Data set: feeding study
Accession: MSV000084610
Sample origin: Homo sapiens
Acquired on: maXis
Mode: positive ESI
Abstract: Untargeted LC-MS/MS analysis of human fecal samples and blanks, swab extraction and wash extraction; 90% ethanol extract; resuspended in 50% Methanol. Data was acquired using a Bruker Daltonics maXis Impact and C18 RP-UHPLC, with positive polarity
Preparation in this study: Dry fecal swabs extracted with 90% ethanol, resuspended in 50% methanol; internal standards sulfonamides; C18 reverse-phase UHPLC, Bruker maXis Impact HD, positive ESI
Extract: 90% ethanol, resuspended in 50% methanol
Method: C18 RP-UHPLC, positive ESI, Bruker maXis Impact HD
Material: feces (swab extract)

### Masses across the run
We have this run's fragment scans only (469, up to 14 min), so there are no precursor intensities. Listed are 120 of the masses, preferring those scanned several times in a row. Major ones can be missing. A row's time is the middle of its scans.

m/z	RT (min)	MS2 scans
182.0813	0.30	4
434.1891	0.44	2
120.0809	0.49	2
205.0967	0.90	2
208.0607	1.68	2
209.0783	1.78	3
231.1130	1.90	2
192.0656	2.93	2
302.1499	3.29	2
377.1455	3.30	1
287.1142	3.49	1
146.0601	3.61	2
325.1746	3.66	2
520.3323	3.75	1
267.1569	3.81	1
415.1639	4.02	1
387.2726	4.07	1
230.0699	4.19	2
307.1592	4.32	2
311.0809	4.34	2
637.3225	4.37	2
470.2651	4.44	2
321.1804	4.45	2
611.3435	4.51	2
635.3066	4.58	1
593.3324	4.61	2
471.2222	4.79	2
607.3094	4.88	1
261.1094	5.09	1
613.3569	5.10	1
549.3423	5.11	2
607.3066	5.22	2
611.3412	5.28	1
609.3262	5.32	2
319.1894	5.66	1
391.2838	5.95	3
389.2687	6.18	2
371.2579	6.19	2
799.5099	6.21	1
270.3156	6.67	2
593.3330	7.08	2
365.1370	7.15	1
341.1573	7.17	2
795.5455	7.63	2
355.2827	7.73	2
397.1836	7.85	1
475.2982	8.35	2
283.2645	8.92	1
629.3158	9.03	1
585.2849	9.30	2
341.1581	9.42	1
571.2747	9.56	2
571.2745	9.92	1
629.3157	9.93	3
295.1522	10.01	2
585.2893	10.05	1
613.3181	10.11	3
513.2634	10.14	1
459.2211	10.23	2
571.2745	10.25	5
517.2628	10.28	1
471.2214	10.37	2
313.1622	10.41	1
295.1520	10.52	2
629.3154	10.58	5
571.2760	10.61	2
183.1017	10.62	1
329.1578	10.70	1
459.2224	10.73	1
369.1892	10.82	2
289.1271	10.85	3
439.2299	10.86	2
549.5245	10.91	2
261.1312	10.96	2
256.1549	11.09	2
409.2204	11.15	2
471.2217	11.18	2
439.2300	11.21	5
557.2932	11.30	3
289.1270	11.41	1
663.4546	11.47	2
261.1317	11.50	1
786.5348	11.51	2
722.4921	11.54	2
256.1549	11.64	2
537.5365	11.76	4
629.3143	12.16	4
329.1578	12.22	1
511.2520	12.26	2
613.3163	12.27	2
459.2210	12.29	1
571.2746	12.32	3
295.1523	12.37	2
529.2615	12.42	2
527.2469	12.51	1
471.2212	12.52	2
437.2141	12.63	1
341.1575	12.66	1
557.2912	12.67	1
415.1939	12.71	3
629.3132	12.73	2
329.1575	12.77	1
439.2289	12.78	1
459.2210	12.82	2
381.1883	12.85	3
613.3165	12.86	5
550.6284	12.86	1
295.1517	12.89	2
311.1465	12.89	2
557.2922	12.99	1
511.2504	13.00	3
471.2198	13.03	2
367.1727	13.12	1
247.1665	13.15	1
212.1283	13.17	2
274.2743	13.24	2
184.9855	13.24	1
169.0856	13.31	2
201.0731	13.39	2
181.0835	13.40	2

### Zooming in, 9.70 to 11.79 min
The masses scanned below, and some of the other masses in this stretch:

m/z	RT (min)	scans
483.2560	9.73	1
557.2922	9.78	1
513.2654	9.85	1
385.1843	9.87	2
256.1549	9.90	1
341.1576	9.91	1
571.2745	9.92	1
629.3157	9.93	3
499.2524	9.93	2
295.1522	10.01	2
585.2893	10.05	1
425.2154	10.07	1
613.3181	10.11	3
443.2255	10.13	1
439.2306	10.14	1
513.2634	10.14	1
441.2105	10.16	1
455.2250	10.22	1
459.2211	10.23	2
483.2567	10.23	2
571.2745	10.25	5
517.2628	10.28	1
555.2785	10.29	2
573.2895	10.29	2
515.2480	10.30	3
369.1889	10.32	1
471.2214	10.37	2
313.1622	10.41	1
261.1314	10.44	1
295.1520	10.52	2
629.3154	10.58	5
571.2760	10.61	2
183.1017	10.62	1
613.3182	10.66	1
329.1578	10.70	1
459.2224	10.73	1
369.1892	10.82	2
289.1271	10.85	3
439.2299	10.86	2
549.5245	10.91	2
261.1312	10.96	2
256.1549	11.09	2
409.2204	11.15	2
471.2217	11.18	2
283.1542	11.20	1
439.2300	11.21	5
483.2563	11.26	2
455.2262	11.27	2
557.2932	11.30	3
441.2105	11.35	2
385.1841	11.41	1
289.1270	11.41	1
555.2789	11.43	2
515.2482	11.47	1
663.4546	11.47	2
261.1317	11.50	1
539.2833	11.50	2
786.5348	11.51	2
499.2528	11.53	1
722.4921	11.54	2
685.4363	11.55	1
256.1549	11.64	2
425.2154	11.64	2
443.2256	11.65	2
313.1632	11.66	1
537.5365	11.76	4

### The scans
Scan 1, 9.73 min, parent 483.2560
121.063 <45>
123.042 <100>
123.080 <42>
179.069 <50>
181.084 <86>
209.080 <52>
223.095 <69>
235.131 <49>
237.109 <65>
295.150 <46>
Not annotated.

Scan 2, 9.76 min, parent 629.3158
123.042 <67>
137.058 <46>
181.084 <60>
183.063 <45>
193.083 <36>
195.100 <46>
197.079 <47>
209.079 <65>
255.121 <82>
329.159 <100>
Ranked ion formulas (unconfirmed): C29H50NaO13+ 0.19.

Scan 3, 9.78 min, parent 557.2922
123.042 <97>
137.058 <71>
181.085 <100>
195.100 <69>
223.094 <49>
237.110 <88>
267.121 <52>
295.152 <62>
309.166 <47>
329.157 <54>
Unknown.

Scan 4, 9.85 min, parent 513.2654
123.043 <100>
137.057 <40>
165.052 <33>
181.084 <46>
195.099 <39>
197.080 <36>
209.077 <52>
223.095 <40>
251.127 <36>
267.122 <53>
No confident match or formula.

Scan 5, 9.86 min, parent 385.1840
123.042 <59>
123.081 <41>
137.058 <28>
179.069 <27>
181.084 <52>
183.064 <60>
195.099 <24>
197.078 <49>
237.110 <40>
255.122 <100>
Ranked ion formulas (unconfirmed): C17H30NaO8+ 0.21.

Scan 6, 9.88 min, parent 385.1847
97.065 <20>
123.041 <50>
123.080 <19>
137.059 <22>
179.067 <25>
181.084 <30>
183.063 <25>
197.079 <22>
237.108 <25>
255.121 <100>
By mass alone: 97.065 C6H9O+.

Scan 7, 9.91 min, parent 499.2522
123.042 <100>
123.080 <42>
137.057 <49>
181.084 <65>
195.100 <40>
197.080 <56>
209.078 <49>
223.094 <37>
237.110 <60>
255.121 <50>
Ranked ion formulas (unconfirmed): C23H40NaO10+ 0.27.

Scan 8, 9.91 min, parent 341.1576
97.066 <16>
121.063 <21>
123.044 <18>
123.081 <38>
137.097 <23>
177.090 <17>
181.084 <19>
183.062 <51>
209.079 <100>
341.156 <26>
Likely formula C15H26O7 ([M+Na]+, ion C15H26NaO7+). This scan alone may not settle the call.
Peak assignments: m/z 341.156 C15H26NaO7+ precursor; m/z 137.097 C9H13O+

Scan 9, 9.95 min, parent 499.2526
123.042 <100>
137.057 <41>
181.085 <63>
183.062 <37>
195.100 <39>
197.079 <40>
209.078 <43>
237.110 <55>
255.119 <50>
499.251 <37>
No confident match or formula.

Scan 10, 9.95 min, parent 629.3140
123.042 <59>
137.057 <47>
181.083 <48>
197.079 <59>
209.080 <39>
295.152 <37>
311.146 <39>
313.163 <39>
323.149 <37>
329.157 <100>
Ranked ion formulas (unconfirmed): C29H50NaO13+ 0.11.

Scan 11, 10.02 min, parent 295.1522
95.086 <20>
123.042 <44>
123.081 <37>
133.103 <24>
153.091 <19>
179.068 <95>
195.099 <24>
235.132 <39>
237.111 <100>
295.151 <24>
Likely formula C14H24O5 ([M+Na]+, ion C14H24NaO5+). This scan alone may not settle the call.
Peak assignments: m/z 153.091 C9H13O2+; m/z 95.086 C7H11+

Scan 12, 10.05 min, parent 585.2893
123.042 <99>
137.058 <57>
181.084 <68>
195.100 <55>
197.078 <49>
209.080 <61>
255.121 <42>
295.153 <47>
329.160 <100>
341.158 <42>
Ranked ion formulas (unconfirmed): C27H46NaO12+ 0.26.

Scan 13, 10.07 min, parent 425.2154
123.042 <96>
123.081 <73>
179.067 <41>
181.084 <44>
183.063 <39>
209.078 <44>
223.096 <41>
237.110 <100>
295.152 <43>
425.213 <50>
Likely formula C20H34O8 ([M+Na]+, ion C20H34NaO8+). This scan alone may not settle the call.
Peak assignments: m/z 425.213 C20H34NaO8+ precursor; m/z 223.096 C12H15O4+

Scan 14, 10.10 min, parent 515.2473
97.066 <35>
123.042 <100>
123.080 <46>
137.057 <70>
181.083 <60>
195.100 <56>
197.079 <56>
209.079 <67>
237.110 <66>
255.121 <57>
Tentative composition C21H35N6O9+. This spectrum alone may not be enough to confirm it.
Peak assignments: m/z 97.066 C6H9O+

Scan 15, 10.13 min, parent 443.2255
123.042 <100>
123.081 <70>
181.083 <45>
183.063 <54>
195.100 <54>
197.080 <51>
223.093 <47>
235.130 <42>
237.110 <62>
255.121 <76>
Tentative composition C20H36NaO9+. This scan alone may not settle the call.

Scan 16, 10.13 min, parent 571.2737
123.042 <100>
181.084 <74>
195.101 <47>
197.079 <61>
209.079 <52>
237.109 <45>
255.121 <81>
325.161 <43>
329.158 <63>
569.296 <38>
Ranked ion formulas (unconfirmed): C26H44NaO12+ 0.23.

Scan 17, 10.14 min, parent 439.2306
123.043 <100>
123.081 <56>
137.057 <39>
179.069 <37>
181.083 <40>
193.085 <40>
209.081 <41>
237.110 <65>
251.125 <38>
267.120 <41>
Unassigned.

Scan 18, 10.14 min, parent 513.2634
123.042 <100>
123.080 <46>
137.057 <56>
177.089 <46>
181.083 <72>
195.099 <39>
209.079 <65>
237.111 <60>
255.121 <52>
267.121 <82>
Unknown.

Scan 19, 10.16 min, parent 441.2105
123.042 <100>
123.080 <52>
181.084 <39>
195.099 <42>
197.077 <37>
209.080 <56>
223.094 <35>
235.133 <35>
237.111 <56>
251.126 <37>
Likely formula C20H34O9 ([M+Na]+, ion C20H34NaO9+). This scan alone may not settle the call.
Peak assignments: m/z 251.126 C12H20NaO4+; m/z 223.094 C10H16NaO4+

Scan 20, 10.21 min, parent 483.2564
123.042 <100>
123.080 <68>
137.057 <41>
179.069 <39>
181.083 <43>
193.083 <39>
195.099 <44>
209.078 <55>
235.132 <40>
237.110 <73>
Ranked ion formulas (unconfirmed): C23H40NaO9+ 0.20.

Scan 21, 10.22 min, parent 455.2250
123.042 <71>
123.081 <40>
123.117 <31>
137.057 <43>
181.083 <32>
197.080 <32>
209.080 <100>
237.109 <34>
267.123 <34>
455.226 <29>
Likely formula C21H36O9 ([M+Na]+, ion C21H36NaO9+). This scan alone may not settle the call.
Peak assignments: m/z 455.226 C21H36NaO9+ precursor; m/z 123.117 C9H15+

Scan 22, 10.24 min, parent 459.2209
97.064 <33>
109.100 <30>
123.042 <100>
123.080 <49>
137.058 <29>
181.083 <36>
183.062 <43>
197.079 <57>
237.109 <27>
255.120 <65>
Unassigned.

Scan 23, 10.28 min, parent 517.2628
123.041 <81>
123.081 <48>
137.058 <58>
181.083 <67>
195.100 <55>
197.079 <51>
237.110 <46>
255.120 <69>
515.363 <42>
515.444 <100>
No confident match or formula.

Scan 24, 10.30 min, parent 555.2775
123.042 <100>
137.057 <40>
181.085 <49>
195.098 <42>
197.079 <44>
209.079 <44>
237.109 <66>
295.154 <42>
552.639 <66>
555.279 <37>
Unknown.

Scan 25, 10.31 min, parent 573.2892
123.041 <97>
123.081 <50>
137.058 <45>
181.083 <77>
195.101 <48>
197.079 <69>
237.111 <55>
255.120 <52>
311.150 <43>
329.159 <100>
Ranked ion formulas (unconfirmed): C26H46NaO12+ 0.09.

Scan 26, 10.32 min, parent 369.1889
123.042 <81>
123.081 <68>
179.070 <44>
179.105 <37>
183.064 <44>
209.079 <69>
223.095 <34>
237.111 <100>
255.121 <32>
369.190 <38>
Tentative composition C17H30NaO7+. Another ion of the same compound would help confirm this.
Peak assignments: m/z 369.190 C17H30NaO7+ precursor; m/z 223.095 C10H16NaO4+; m/z 179.105 C9H16NaO2+

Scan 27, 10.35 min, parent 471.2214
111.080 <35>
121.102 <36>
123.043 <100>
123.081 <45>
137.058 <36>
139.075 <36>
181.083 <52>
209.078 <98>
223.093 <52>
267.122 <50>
Likely formula C21H36O10 ([M+Na]+, ion C21H36NaO10+). This scan alone may not settle the call.
Peak assignments: m/z 139.075 C8H11O2+; m/z 121.102 C9H13+; m/z 111.080 C7H11O+

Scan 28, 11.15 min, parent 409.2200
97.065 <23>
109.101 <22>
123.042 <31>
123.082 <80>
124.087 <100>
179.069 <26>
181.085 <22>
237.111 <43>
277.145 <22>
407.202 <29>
Tentative composition C20H34NaO7+. This spectrum alone may not be enough to confirm it.
Peak assignments: m/z 109.101 C8H13+; m/z 97.065 C6H9O+

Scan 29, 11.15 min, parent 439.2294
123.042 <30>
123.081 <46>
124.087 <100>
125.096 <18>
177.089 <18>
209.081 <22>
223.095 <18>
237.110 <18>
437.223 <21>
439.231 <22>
No confident match or formula.

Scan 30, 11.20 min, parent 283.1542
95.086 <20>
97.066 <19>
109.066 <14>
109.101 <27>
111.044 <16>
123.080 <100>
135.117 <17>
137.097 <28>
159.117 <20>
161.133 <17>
[M+H]+ of C15H22O5, probably artemisinin, CC1CCC2C(C)C(=O)OC3OC4(C)CCC1C32OO4.
Peak assignments: m/z 161.133 C12H17+; m/z 159.117 C12H15+; m/z 137.097 C9H13O+; m/z 135.117 C10H15+; m/z 111.044 C6H7O2+; m/z 109.101 C8H13+; m/z 97.066 C6H9O+; m/z 95.086 C7H11+
Candidates for C15H22O5 [M+H]+, with the chance of each: artemisinin, CC1CCC2C(C)C(=O)OC3OC4(C)CCC1C32OO4 71%; CC1CCC2CC(=O)OC3(C)OC4(C)CCC1C23OO4 5%; CC1CCC23OOC(C)(O2)C2OC3(C1)C(C)C(=O)C2C 4%; CC1COC2OC3(C)CCC4C(C)C(=O)CC1C24OO3 3%; not listed 17%

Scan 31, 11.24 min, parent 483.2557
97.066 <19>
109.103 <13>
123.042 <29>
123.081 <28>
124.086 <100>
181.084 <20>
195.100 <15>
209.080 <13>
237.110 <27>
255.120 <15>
By mass alone: 124.086 C6H10N3+, 97.066 C6H9O+. Ranked ion formulas (unconfirmed): C23H40NaO9+ 0.08.

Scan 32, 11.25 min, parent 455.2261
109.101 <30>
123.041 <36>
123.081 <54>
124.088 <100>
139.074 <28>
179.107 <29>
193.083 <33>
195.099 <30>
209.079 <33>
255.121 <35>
By mass alone: 109.101 C8H13+.

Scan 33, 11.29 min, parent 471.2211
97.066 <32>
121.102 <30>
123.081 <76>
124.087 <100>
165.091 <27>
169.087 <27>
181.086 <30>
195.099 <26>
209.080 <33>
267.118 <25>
By mass alone: 97.066 C6H9O+.

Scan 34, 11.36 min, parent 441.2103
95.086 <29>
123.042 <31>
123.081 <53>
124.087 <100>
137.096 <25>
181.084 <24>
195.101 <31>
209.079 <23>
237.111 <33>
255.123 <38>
By mass alone: 124.087 C6H10N3+, 95.086 C7H11+.

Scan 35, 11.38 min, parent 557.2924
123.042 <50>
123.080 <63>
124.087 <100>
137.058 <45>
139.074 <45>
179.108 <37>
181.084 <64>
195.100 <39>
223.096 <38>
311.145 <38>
Unknown.

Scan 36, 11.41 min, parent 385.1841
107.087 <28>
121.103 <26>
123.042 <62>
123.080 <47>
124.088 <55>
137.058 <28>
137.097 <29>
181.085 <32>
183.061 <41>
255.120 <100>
Unknown.

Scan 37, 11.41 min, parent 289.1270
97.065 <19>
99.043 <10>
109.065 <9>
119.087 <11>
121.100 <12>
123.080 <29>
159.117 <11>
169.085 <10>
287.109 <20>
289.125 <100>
By mass alone: 159.117 C12H15+, 121.100 C9H13+, 109.065 C7H9O+.

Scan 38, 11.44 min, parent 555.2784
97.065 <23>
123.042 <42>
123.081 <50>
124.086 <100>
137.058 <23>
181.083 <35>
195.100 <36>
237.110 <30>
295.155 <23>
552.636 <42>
By mass alone: 124.086 C6H10N3+.

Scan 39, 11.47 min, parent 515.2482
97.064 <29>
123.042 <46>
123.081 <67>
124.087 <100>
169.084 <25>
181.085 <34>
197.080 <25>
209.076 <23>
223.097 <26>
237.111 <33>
By mass alone: 124.087 C6H10N3+.

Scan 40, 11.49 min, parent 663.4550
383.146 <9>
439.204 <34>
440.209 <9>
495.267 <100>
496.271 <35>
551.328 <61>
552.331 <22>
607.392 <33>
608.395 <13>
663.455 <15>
Tris(2,4-di-tert-butylphenyl)phosphate, C42H63O4P, [M+H]+, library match (level 2). SMILES CC(C)(C)c1ccc(OP(=O)(Oc2ccc(C(C)(C)C)cc2C(C)(C)C)Oc2ccc(C(C)(C)C)cc2C(C)(C)C)c(C(C)(C)C)c1.
Peak assignments: m/z 663.455 C42H64O4P+ precursor; m/z 607.392 C38H56O4P+; m/z 551.328 C34H48O4P+; m/z 495.267 C30H40O4P+; m/z 439.204 C26H32O4P+

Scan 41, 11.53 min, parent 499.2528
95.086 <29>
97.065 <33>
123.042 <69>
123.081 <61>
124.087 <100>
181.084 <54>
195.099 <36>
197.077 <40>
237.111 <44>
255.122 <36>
Tentative composition C23H40NaO10+.
Peak assignments: m/z 97.065 C6H9O+; m/z 95.086 C7H11+

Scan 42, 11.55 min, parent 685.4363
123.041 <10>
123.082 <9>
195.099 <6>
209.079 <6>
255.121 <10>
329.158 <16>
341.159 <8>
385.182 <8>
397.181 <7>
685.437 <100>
Elutes with scan 40, and the two masses fit one molecule, C42H63O4P, as [M+H]+ there and [M+Na]+ here. Going by this scan only: Not annotated.

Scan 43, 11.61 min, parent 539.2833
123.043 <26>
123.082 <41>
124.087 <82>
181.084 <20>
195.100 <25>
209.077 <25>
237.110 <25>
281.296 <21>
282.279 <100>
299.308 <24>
By mass alone: 124.087 C6H10N3+.

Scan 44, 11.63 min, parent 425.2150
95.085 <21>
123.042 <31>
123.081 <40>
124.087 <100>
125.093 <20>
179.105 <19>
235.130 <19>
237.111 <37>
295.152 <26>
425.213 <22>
Tentative composition C20H34NaO8+. This spectrum alone may not be enough to confirm it.
Peak assignments: m/z 425.213 C20H34NaO8+ precursor; m/z 179.105 C9H16NaO2+; m/z 125.093 C6H14NaO+; m/z 95.085 C7H11+

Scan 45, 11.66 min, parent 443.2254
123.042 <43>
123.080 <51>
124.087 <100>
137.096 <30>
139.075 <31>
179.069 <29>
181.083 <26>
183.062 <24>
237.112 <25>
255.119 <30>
By mass alone: 137.096 C9H13O+, 124.087 C6H10N3+. Ranked ion formulas (unconfirmed): C20H36NaO9+ 0.15.

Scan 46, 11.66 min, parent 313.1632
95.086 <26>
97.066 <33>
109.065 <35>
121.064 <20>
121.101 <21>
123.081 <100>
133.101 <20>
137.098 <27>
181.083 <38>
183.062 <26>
Tentative composition C16H25O6+. This spectrum alone may not be enough to confirm it.
Peak assignments: m/z 133.101 C10H13+; m/z 121.101 C9H13+; m/z 109.065 C7H9O+; m/z 95.086 C7H11+

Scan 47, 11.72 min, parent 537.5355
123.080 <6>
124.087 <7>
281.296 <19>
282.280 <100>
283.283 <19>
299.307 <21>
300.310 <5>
Tentatively N-[2-(hexadecanoylamino)ethyl]hexadecanamide, CCCCCCCCCCCCCCCC(=O)NCCNC(=O)CCCCCCCCCCCCCCC or a related isomer (C34H68N2O2, [M+H]+).
Peak assignments: m/z 299.307 C18H39N2O+; m/z 282.280 C18H36NO+; m/z 281.296 C18H37N2+

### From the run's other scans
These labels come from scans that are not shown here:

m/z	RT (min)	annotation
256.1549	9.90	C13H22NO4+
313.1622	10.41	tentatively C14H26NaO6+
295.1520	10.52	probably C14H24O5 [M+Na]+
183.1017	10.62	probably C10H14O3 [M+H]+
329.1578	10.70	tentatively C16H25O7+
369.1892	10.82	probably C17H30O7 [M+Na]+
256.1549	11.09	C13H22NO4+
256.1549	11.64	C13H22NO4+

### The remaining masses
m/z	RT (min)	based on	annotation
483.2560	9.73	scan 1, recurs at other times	unknown (perhaps background, or a peak's tail)
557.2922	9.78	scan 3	unknown
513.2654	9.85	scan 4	unknown
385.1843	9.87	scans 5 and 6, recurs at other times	unknown (perhaps background, or a peak's tail)
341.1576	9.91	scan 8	probably C15H26O7 [M+Na]+
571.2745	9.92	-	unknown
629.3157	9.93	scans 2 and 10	unknown
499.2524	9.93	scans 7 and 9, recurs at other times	unknown (perhaps background, or a peak's tail)
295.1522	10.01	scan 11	probably C14H24O5 [M+Na]+
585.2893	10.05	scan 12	unknown
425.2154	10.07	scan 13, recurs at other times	probably C20H34O8 [M+Na]+ (perhaps background, or a peak's tail)
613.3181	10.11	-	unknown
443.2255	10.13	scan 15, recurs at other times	tentatively C20H36NaO9+ (perhaps background, or a peak's tail)
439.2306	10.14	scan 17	unknown
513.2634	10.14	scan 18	unknown
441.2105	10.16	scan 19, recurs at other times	probably C20H34O9 [M+Na]+ (perhaps background, or a peak's tail)
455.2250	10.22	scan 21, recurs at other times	probably C21H36O9 [M+Na]+ (perhaps background, or a peak's tail)
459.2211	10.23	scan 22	unknown
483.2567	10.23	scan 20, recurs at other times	unknown (perhaps background, or a peak's tail)
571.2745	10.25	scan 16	unknown
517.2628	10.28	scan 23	unknown
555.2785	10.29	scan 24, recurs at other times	unknown (perhaps background, or a peak's tail)
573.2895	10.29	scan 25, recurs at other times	unknown (perhaps background, or a peak's tail)
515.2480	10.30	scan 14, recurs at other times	tentatively C21H35N6O9+ (perhaps background, or a peak's tail)
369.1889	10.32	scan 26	tentatively C17H30NaO7+
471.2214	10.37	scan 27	probably C21H36O10 [M+Na]+
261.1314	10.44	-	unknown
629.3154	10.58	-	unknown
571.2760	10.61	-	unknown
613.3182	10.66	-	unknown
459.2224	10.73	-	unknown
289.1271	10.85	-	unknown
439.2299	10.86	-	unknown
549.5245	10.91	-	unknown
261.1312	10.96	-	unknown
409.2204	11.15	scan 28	tentatively C20H34NaO7+
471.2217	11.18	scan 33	unknown
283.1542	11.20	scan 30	likely artemisinin, C15H22O5 [M+H]+
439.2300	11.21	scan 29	unknown
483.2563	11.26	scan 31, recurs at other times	unknown (perhaps background, or a peak's tail)
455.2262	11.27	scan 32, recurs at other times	unknown (perhaps background, or a peak's tail)
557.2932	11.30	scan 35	unknown
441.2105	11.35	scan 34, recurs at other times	unknown (perhaps background, or a peak's tail)
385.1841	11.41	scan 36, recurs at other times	unknown (perhaps background, or a peak's tail)
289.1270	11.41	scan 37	unknown
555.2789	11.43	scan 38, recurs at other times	unknown (perhaps background, or a peak's tail)
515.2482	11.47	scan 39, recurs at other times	unknown (perhaps background, or a peak's tail)
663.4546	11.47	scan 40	putatively Tris(2,4-di-tert-butylphenyl)phosphate, C42H63O4P [M+H]+, usually a lab contaminant
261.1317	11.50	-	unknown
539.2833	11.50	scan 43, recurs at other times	unknown (perhaps background, or a peak's tail)
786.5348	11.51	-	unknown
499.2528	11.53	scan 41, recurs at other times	tentatively C23H40NaO10+ (perhaps background, or a peak's tail)
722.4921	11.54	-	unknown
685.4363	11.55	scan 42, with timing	probably [M+Na]+ of the molecule that gives 663.4546 (putatively Tris(2,4-di-tert-butylphenyl)phosphate), usually a lab contaminant
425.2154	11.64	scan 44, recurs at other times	tentatively C20H34NaO8+ (perhaps background, or a peak's tail)
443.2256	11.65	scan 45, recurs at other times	unknown (perhaps background, or a peak's tail)
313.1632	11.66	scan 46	tentatively C16H25O6+
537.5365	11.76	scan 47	tentatively N-[2-(hexadecanoylamino)ethyl]hexadecanamide or an isomer, C34H68N2O2 [M+H]+, usually a lab contaminant

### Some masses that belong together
- At 11.47 min, 2 masses probably come from one molecule, putatively Tris(2,4-di-tert-butylphenyl)phosphate (C42H63O4P), usually a lab contaminant: 663.4546 [M+H]+ and 685.4363 [M+Na]+.